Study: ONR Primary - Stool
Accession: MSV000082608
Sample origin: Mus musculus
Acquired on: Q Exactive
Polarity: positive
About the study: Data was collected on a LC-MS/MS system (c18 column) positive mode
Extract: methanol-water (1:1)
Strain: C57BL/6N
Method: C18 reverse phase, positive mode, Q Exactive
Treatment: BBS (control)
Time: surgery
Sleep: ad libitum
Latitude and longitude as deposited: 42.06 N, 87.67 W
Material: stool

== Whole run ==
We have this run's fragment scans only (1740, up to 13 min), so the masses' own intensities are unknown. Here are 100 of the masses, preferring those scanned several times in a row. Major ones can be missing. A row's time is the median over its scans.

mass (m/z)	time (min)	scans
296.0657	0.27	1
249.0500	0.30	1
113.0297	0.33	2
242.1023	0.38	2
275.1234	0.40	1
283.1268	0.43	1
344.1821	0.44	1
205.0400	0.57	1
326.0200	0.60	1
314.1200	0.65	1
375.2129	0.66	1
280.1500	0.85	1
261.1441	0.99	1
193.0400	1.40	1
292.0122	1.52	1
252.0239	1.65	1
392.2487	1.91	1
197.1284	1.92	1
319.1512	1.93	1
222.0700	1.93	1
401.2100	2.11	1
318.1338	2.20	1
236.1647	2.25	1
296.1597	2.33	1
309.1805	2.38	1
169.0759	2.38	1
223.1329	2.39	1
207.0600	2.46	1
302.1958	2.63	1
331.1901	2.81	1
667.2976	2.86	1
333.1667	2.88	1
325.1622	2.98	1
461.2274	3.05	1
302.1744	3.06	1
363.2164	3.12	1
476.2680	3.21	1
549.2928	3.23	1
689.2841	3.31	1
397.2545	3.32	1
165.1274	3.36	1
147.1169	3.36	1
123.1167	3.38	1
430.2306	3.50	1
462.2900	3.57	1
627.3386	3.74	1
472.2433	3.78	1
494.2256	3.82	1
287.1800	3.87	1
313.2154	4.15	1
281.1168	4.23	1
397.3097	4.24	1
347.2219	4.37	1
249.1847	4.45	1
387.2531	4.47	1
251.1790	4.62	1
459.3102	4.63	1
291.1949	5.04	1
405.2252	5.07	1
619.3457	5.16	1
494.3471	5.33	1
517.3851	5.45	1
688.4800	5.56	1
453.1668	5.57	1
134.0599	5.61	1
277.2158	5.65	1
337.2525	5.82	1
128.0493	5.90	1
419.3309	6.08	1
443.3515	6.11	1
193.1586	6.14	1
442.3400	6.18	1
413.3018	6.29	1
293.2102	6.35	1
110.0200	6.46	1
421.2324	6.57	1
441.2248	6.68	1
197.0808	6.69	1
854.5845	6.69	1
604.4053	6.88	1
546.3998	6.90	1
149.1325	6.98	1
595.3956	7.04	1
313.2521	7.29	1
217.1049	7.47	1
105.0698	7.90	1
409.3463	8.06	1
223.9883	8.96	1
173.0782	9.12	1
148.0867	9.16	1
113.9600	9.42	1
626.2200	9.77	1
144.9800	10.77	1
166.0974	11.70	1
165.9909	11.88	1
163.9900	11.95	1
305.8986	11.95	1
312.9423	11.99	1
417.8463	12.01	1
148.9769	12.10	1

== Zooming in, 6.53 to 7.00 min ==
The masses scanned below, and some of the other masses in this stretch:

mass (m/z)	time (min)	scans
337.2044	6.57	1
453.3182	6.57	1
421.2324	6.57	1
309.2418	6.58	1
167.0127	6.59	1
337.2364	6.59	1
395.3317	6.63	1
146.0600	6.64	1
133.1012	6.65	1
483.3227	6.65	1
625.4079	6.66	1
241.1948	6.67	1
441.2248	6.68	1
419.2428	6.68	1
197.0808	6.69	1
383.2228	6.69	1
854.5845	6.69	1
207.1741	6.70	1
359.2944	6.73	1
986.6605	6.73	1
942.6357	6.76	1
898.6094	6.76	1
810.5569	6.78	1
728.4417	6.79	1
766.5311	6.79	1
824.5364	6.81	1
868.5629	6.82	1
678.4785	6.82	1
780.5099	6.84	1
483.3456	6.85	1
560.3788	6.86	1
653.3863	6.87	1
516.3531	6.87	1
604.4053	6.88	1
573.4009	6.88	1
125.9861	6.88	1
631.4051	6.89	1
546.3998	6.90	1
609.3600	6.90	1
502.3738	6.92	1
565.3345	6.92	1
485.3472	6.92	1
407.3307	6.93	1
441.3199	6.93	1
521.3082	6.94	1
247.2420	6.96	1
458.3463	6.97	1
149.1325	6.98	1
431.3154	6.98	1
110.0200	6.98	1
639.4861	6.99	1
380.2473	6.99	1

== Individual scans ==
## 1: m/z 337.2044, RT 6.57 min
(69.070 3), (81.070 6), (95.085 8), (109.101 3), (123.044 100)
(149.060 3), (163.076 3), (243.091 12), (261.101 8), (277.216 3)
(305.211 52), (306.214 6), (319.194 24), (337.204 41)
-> Losses from the precursor: H2O to 319.194. Small ions: 123.044 C7H7O2+, 95.085 C7H11+, 81.070 C6H9+.

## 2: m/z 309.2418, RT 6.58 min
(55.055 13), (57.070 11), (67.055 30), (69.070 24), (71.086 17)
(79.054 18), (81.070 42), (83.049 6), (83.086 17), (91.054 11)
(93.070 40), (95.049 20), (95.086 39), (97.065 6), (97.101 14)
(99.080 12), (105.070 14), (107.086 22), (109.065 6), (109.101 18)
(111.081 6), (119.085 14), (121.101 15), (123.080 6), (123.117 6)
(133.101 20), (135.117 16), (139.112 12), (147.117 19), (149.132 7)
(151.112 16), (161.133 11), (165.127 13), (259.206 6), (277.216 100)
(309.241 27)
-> Probably FA 18:3;O methyl ester, C19H32O3, as [M+H]+. (p = 0.73).
Peak formulas, by exact mass:
- 309.241 precursor
- 277.216 C18H29O2+
- 259.206 C18H27O+
- 165.127 C11H17O+
- 161.133 C12H17+
- 151.112 C10H15O+
- 149.132 C11H17+
- 147.117 C11H15+
- 139.112 C9H15O+
- 135.117 C10H15+
- 133.101 C10H13+
- 123.117 C9H15+
- 123.080 C8H11O+
- 121.101 C9H13+
- 119.085 C9H11+
- 111.081 C7H11O+
- 109.101 C8H13+
- 109.065 C7H9O+
- 107.086 C8H11+
- 105.070 C8H9+
- 99.080 C6H11O+
- 97.101 C7H13+
- 97.065 C6H9O+
- 95.086 C7H11+
- 95.049 C6H7O+
- 93.070 C7H9+
- 91.054 C7H7+
- 83.086 C6H11+
- 83.049 C5H7O+
- 81.070 C6H9+
- 79.054 C6H7+
- 71.086 C5H11+
- 69.070 C5H9+
- 67.055 C5H7+
- 57.070 C4H9+
- 55.055 C4H7+

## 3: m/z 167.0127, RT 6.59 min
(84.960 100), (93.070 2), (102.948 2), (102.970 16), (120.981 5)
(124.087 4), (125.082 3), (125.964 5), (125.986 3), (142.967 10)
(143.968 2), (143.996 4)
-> Likely inorganic or metal-containing ion. (p = 0.80)

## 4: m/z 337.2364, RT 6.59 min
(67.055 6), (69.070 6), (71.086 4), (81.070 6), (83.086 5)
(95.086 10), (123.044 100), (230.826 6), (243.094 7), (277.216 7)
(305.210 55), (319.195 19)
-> Best ion formula, uncertain: C20H33O4+. (p = 0.52).
Structure candidates for C20H32O4 [M+H]+, most likely first:
- 0.14 COC(=O)CCCCCCCCCCCCc1cc(O)cc(O)c1 (in silico)
- 0.86 something else
Peak formulas, by exact mass:
- 305.210 C19H29O3+
- 277.216 C18H29O2+
- 123.044 C7H7O2+
- 95.086 C7H11+
- 83.086 C6H11+
- 81.070 C6H9+
- 71.086 C5H11+
- 69.070 C5H9+
- 67.055 C5H7+

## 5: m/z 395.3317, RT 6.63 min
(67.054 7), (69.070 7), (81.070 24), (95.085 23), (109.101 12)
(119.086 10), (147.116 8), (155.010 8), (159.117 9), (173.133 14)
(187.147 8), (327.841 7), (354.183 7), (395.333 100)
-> Best ion formula, uncertain: C28H43O+. A better scan would help confirm this. (p = 0.79).
Structure candidates, most likely first:
- 0.21 ergosta-5,7,22,24(28)-tetraen-3beta-ol, C=C(C=CC(C)C1CCC2C3=CC=C4CC(O)CCC4(C)C3CCC21C)C(C)C as [M+H]+
- 0.05 C#CC(C)(O)CCC(C)C1CCC2C3CC=C4CC(C)(O)CCC4(C)C3CCC12C as [M+H-H2O]+
- 0.74 something else
Peak formulas, by exact mass:
- 395.333 precursor
- 187.147 C14H19+
- 173.133 C13H17+
- 159.117 C12H15+
- 147.116 C11H15+
- 119.086 C9H11+
- 109.101 C8H13+
- 95.085 C7H11+
- 81.070 C6H9+
- 69.070 C5H9+
- 67.054 C5H7+

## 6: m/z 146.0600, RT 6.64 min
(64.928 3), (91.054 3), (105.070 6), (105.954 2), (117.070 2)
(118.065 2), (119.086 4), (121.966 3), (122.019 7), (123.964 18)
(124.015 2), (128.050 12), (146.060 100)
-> Ion formula C9H8NO+; adduct and structure open.

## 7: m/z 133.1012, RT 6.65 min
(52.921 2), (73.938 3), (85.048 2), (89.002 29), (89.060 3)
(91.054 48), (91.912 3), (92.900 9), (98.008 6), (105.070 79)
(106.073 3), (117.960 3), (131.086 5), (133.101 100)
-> Likely formula C10H14O ([M+H-H2O]+, ion C10H13+). A better scan would help confirm this. (p = 0.89).
Structure candidates for C10H14O [M+H-H2O]+, most likely first:
- 0.12 4-tert-Butylphenol, CC(C)(C)c1ccc(O)cc1
- 0.04 p-Cymen-8-ol, Cc1ccc(C(C)(C)O)cc1
- 0.03 Cuminyl alcohol, CC(C)c1ccc(CO)cc1
- 0.81 something else
Peak formulas, by exact mass:
- 133.101 precursor
- 105.070 C8H9+
- 91.054 C7H7+

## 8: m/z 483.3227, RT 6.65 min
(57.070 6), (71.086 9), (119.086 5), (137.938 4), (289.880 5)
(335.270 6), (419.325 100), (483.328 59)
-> Small ions: 71.086 C5H11+, 57.070 C4H9+.

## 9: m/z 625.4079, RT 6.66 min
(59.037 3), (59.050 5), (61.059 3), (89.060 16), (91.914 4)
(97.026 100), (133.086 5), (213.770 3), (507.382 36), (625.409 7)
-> Best ion formula, uncertain: C36H58NaO7+. A better scan would help confirm this. (p = 0.81).
Peak formulas, by exact mass:
- 625.409 precursor
- 97.026 C3H6NaO2+
- 59.050 C3H7O+

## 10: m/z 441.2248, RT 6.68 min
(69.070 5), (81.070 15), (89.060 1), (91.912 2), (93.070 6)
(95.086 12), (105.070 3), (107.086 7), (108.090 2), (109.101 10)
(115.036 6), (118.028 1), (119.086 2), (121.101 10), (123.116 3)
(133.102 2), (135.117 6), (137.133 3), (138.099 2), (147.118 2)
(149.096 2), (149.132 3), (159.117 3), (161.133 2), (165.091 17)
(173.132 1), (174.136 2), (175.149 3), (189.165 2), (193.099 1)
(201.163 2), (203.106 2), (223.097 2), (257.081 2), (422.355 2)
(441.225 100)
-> Best ion formula, uncertain: C24H34NaO6+. (p = 0.53).
Peak formulas, by exact mass:
- 441.225 precursor
- 257.081 C15H13O4+
- 223.097 C12H15O4+
- 203.106 C13H15O2+
- 201.163 C15H21+
- 189.165 C14H21+
- 175.149 C13H19+
- 173.132 C13H17+
- 165.091 C10H13O2+
- 161.133 C12H17+
- 159.117 C12H15+
- 149.132 C11H17+
- 149.096 C10H13O+
- 147.118 C11H15+
- 137.133 C10H17+
- 135.117 C10H15+
- 133.102 C10H13+
- 123.116 C9H15+
- 121.101 C9H13+
- 119.086 C9H11+
- 115.036 C3H8NaO3+
- 109.101 C8H13+
- 107.086 C8H11+
- 105.070 C8H9+
- 95.086 C7H11+
- 93.070 C7H9+
- 81.070 C6H9+
- 69.070 C5H9+

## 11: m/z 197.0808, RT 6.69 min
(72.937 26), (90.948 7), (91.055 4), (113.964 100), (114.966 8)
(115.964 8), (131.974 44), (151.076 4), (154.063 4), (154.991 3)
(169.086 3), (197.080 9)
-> Likely formula C10H12O4 ([M+H]+, ion C10H13O4+). Some main peaks are unassigned, so the spectrum may be mixed.

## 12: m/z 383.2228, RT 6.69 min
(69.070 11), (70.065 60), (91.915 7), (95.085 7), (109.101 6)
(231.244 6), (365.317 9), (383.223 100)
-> Small ions: 109.101 C8H13+, 95.085 C7H11+, 70.065 C4H8N+, 69.070 C5H9+. Candidate ion formulas, none certain: C25H27N4+, score 0.38.

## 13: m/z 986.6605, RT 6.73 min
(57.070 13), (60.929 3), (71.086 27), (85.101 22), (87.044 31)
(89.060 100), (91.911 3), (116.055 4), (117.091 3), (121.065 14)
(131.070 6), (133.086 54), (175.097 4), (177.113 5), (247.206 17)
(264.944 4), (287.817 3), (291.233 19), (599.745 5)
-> [M+NH4]+ of C49H92O18; best candidate, uncertain: CCCCCCCCCc1ccc(OCCOCCOCCOCCOCCOCCOCCOCCOCCOCCOCCOCCOCCOCCOCCOCCOCCO)cc1. (p = 0.57).
Structure candidates for C49H92O18 [M+NH4]+, most likely first:
- 0.57 CCCCCCCCCc1ccc(OCCOCCOCCOCCOCCOCCOCCOCCOCCOCCOCCOCCOCCOCCOCCOCCOCCO)cc1
- 0.43 something else
Peak formulas, by exact mass:
- 247.206 C17H27O+
- 177.113 C8H17O4+
- 133.086 C6H13O3+
- 131.070 C6H11O3+
- 121.065 C8H9O+
- 89.060 C4H9O2+
- 87.044 C4H7O2+
- 85.101 C6H13+
- 71.086 C5H11+
- 57.070 C4H9+

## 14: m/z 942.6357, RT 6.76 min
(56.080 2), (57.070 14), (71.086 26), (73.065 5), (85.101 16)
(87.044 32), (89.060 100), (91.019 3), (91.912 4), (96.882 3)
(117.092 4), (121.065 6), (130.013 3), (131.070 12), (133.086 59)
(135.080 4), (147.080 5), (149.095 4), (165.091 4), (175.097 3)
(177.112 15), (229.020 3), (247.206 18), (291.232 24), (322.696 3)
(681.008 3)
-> [M+NH4]+ of C47H88O17; a weak lead is CCCCCCCCCc1ccc(OCCOCCOCCOCCOCCOCCOCCOCCOCCOCCOCCOCCOCCOCCOCCOCCO)cc1 or something close to it. (p = 0.52).
Structure candidates for C47H88O17 [M+NH4]+, most likely first:
- 0.37 CCCCCCCCCc1ccc(OCCOCCOCCOCCOCCOCCOCCOCCOCCOCCOCCOCCOCCOCCOCCOCCO)cc1
- 0.07 CCCCCCC(C)(C)c1ccc(OCCOCCOCCOCCOCCOCCOCCOCCOCCOCCOCCOCCOCCOCCOCCOCCO)cc1
- 0.06 CCCCCC(C)(CC)c1ccc(OCCOCCOCCOCCOCCOCCOCCOCCOCCOCCOCCOCCOCCOCCOCCOCCO)cc1
- 0.06 CCCC(C)(CC(C)C)c1ccc(OCCOCCOCCOCCOCCOCCOCCOCCOCCOCCOCCOCCOCCOCCOCCOCCO)cc1
- 0.44 something else
Peak formulas, by exact mass:
- 291.232 C19H31O2+
- 247.206 C17H27O+
- 177.112 C8H17O4+
- 147.080 C10H11O+
- 133.086 C6H13O3+
- 131.070 C6H11O3+
- 121.065 C8H9O+
- 89.060 C4H9O2+
- 87.044 C4H7O2+
- 85.101 C6H13+
- 73.065 C4H9O+
- 71.086 C5H11+
- 57.070 C4H9+

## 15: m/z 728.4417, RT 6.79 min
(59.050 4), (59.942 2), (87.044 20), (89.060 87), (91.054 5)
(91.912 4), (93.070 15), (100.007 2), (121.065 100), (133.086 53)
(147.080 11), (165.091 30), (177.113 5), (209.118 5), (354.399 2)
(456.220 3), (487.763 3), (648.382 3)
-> [M+NH4]+ of C34H62O15; best candidate, uncertain: OCCOCCOCCOCCOCCOCCOCCOCCOCCOCCOCCOCCOCCOCCOc1ccccc1. (p = 0.63).
Structure candidates for C34H62O15 [M+NH4]+, most likely first:
- 0.63 OCCOCCOCCOCCOCCOCCOCCOCCOCCOCCOCCOCCOCCOCCOc1ccccc1
- 0.37 something else
Peak formulas, by exact mass:
- 209.118 C12H17O3+
- 177.113 C8H17O4+
- 165.091 C10H13O2+
- 147.080 C10H11O+
- 133.086 C6H13O3+
- 121.065 C8H9O+
- 93.070 C7H9+
- 91.054 C7H7+
- 89.060 C4H9O2+
- 87.044 C4H7O2+

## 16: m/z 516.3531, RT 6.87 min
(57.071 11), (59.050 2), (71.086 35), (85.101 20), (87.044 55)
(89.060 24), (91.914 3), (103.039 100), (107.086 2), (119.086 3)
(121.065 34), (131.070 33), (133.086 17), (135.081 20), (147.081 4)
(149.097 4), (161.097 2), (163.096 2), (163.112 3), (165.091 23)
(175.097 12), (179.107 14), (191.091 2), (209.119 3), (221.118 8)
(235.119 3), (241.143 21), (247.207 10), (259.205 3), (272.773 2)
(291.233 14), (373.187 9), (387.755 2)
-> [M+NH4]+ of C27H46O8; a weak lead is CCCCCCCCCc1ccc(OCCOCCOCCOCCOCCOCC(=O)O)cc1 or something close to it. (p = 0.52).
Structure candidates for C27H46O8 [M+NH4]+, most likely first:
- 0.42 CCCCCCCCCc1ccc(OCCOCCOCCOCCOCCOCC(=O)O)cc1
- 0.08 CCC(C)CCC(CC)c1ccc(OCCOCCOCCOCCOCCOCC(=O)O)cc1
- 0.50 something else
Peak formulas, by exact mass:
- 373.187 C18H29O8+
- 241.143 C13H21O4+
- 221.118 C13H17O3+
- 179.107 C11H15O2+
- 175.097 C8H15O4+
- 165.091 C10H13O2+
- 149.097 C10H13O+
- 147.081 C10H11O+
- 135.081 C9H11O+
- 131.070 C6H11O3+
- 121.065 C8H9O+
- 103.039 C4H7O3+
- 87.044 C4H7O2+
- 85.101 C6H13+
- 71.086 C5H11+
- 57.071 C4H9+

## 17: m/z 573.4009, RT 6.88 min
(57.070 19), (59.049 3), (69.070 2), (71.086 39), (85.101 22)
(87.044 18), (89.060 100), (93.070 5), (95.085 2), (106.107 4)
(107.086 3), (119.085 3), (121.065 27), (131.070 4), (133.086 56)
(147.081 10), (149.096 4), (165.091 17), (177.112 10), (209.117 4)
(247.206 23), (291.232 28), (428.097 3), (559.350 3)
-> [M+H]+ of C31H56O9; a weak lead is CCCCCCCCCc1ccc(OCCOCCOCCOCCOCCOCCOCCOCCO)cc1 or something close to it. (p = 0.53). Likely class: Phenol ethers.
Structure candidates for C31H56O9 [M+H]+, most likely first:
- 0.36 CCCCCCCCCc1ccc(OCCOCCOCCOCCOCCOCCOCCOCCO)cc1
- 0.04 CCCCCCC(C)(C)c1ccc(OCCOCCOCCOCCOCCOCCOCCOCCO)cc1
- 0.03 CCCCC(CCCC)c1ccc(OCCOCCOCCOCCOCCOCCOCCOCCO)cc1
- 0.57 something else
Peak formulas, by exact mass:
- 291.232 C19H31O2+
- 247.206 C17H27O+
- 209.117 C12H17O3+
- 165.091 C10H13O2+
- 149.096 C10H13O+
- 147.081 C10H11O+
- 121.065 C8H9O+
- 93.070 C7H9+
- 87.044 C4H7O2+
- 85.101 C6H13+
- 71.086 C5H11+
- 57.070 C4H9+

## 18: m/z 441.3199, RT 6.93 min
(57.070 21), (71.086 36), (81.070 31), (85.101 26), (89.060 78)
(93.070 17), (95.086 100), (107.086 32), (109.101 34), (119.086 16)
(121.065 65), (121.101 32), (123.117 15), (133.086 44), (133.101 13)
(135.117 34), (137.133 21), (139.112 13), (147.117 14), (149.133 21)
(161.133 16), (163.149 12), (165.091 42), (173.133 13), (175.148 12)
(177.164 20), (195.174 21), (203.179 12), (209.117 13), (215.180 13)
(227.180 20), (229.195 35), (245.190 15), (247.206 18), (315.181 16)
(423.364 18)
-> Best ion formula, uncertain: C25H45O6+. Another ion of the same compound would help confirm this. (p = 0.81).
Peak formulas, by exact mass:
- 315.181 C16H27O6+
- 247.206 C17H27O+
- 229.195 C17H25+
- 227.180 C17H23+
- 215.180 C16H23+
- 209.117 C12H17O3+
- 203.179 C15H23+
- 195.174 C13H23O+
- 177.164 C13H21+
- 175.148 C13H19+
- 173.133 C13H17+
- 165.091 C10H13O2+
- 163.149 C12H19+
- 161.133 C12H17+
- 149.133 C11H17+
- 147.117 C11H15+
- 139.112 C9H15O+
- 137.133 C10H17+
- 135.117 C10H15+
- 133.101 C10H13+
- 123.117 C9H15+
- 121.101 C9H13+
- 121.065 C8H9O+
- 119.086 C9H11+
- 109.101 C8H13+
- 107.086 C8H11+
- 95.086 C7H11+
- 93.070 C7H9+
- 85.101 C6H13+
- 81.070 C6H9+
- 71.086 C5H11+
- 57.070 C4H9+

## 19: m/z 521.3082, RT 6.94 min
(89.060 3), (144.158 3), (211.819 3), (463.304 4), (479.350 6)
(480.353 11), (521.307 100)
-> Elutes with scan 16, and the two masses fit one molecule, C27H46O8, as [M+NH4]+ there and [M+Na]+ here. That would make the ion C27H46NaO8+.

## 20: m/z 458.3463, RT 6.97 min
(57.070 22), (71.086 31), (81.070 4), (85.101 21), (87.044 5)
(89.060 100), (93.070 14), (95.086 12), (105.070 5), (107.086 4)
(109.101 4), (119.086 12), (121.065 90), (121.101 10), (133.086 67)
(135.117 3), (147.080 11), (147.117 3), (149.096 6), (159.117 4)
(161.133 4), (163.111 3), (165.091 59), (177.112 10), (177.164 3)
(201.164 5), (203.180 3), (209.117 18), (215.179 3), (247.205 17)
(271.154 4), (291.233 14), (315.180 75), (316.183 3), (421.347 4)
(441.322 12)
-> Likely formula C25H44O6 ([M+NH4]+, ion C25H48NO6+). (p = 0.97). Likely class: Benzene and substituted derivatives.
Structure candidates for C25H44O6 [M+NH4]+, most likely first:
- 0.28 CCCCCCC(C)(C)c1ccc(OCCOCCOCCOCCOCCO)cc1
- 0.14 CCCCCCCCCc1ccc(OCCOCCOCCOCCOCCO)cc1
- 0.58 something else
Peak formulas, by exact mass:
- 441.322 C25H45O6+
- 315.180 C16H27O6+
- 247.205 C17H27O+
- 209.117 C12H17O3+
- 201.164 C15H21+
- 165.091 C10H13O2+
- 159.117 C12H15+
- 149.096 C10H13O+
- 147.080 C10H11O+
- 121.101 C9H13+
- 121.065 C8H9O+
- 119.086 C9H11+
- 107.086 C8H11+
- 105.070 C8H9+
- 95.086 C7H11+
- 93.070 C7H9+
- 87.044 C4H7O2+
- 85.101 C6H13+
- 71.086 C5H11+
- 57.070 C4H9+

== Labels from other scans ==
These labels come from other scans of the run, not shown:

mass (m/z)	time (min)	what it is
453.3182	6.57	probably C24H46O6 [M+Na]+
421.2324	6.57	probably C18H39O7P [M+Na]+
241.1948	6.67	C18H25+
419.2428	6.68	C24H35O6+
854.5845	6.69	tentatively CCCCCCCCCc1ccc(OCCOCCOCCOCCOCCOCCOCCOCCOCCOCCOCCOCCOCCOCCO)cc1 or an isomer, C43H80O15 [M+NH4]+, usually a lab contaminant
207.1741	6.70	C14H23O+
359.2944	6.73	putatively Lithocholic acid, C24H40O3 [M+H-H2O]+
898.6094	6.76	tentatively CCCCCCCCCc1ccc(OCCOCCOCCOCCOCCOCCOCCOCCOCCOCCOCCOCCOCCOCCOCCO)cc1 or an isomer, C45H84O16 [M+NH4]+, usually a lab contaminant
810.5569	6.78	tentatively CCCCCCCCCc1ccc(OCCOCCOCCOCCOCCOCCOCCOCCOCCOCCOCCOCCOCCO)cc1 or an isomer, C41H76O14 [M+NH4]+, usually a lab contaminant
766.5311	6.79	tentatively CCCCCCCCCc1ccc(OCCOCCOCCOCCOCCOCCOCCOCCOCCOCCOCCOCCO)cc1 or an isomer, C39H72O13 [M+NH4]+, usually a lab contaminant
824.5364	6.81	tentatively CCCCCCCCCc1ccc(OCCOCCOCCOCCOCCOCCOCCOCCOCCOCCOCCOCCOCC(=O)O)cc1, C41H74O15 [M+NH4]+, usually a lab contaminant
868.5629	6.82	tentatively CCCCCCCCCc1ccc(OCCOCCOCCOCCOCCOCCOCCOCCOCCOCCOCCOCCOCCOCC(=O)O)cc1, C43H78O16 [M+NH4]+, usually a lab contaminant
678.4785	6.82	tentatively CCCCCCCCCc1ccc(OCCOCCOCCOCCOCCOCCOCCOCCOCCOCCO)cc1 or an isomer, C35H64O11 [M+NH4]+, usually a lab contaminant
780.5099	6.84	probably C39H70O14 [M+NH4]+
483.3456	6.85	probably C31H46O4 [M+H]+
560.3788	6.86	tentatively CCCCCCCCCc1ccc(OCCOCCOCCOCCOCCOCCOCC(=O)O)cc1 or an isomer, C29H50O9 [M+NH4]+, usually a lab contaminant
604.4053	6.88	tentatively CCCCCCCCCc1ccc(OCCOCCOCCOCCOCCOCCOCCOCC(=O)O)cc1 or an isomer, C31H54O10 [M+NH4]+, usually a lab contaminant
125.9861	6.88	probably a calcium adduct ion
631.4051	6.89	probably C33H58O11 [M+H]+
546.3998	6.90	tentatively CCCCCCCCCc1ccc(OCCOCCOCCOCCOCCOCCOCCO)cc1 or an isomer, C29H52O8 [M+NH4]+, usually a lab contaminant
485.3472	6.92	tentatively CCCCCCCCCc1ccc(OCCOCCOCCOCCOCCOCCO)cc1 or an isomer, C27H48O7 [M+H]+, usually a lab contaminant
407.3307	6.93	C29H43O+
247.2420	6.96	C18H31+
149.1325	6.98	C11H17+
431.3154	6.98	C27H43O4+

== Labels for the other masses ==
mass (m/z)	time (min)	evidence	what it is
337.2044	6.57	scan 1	unlabelled
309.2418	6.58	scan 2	likely FA 18:3;O methyl ester, C19H32O3 [M+H]+
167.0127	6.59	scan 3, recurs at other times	probably an inorganic or metal-containing ion (perhaps background, or a peak's tail)
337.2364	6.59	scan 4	tentatively C20H33O4+
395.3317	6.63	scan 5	tentatively C28H43O+
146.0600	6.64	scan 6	probably C9H8NO+
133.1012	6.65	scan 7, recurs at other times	probably C10H14O [M+H-H2O]+ (perhaps background, or a peak's tail)
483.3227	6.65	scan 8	unlabelled
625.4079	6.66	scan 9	tentatively C36H58NaO7+
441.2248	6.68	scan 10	tentatively C24H34NaO6+
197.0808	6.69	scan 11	probably C10H12O4 [M+H]+ (the spectrum may be mixed)
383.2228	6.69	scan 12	unlabelled
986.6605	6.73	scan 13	tentatively CCCCCCCCCc1ccc(OCCOCCOCCOCCOCCOCCOCCOCCOCCOCCOCCOCCOCCOCCOCCOCCOCCO)cc1, C49H92O18 [M+NH4]+, usually a lab contaminant
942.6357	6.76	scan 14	tentatively CCCCCCCCCc1ccc(OCCOCCOCCOCCOCCOCCOCCOCCOCCOCCOCCOCCOCCOCCOCCOCCO)cc1 or an isomer, C47H88O17 [M+NH4]+, usually a lab contaminant
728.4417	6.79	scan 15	tentatively OCCOCCOCCOCCOCCOCCOCCOCCOCCOCCOCCOCCOCCOCCOc1ccccc1, C34H62O15 [M+NH4]+, usually a lab contaminant
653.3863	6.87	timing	probably [M+Na]+ of the molecule that gives 631.4051 (C33H58O11)
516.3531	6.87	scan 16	tentatively CCCCCCCCCc1ccc(OCCOCCOCCOCCOCCOCC(=O)O)cc1 or an isomer, C27H46O8 [M+NH4]+, usually a lab contaminant
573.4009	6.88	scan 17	tentatively CCCCCCCCCc1ccc(OCCOCCOCCOCCOCCOCCOCCOCCO)cc1 or an isomer, C31H56O9 [M+H]+, usually a lab contaminant
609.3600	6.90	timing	probably [M+Na]+ of the molecule that gives 604.4053 (C31H54O10), usually a lab contaminant
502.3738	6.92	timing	probably [M+NH4]+ of the molecule that gives 485.3472 (tentatively CCCCCCCCCc1ccc(OCCOCCOCCOCCOCCOCCO)cc1 or an isomer), usually a lab contaminant
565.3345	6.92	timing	probably [M+Na]+ of the molecule that gives 560.3788 (C29H50O9), usually a lab contaminant
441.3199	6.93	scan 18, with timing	probably [M+H]+ of the molecule that gives 458.3463 (C25H44O6), in a PEG-type series, so probably a contaminant
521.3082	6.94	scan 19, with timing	probably [M+Na]+ of the molecule that gives 516.3531 (tentatively CCCCCCCCCc1ccc(OCCOCCOCCOCCOCCOCC(=O)O)cc1 or an isomer), usually a lab contaminant
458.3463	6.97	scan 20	probably C25H44O6 [M+NH4]+, in a PEG-type series, so probably a contaminant
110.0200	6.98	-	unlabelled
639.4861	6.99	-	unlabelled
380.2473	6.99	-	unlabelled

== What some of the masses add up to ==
- At 6.86 min, 2 masses probably come from one molecule, tentatively CCCCCCCCCc1ccc(OCCOCCOCCOCCOCCOCCOCC(=O)O)cc1 or an isomer (C29H50O9), usually a lab contaminant: 560.3788 [M+NH4]+ and 565.3345 [M+Na]+.
- At 6.87 min, 2 masses probably come from one molecule, tentatively CCCCCCCCCc1ccc(OCCOCCOCCOCCOCCOCC(=O)O)cc1 or an isomer (C27H46O8), usually a lab contaminant: 516.3531 [M+NH4]+ and 521.3082 [M+Na]+.
- At 6.88 min, 2 masses probably come from one molecule, tentatively CCCCCCCCCc1ccc(OCCOCCOCCOCCOCCOCCOCCOCC(=O)O)cc1 or an isomer (C31H54O10), usually a lab contaminant: 604.4053 [M+NH4]+ and 609.3600 [M+Na]+.
- At 6.89 min, 2 masses probably come from one molecule, C33H58O11: 631.4051 [M+H]+ and 653.3863 [M+Na]+.
- At 6.92 min, 2 masses probably come from one molecule, tentatively CCCCCCCCCc1ccc(OCCOCCOCCOCCOCCOCCO)cc1 or an isomer (C27H48O7), usually a lab contaminant: 485.3472 [M+H]+ and 502.3738 [M+NH4]+.
- At 6.97 min, 2 masses probably come from one molecule, C25H44O6, in a PEG-type series, so probably a contaminant: 458.3463 [M+NH4]+ and 441.3199 [M+H]+.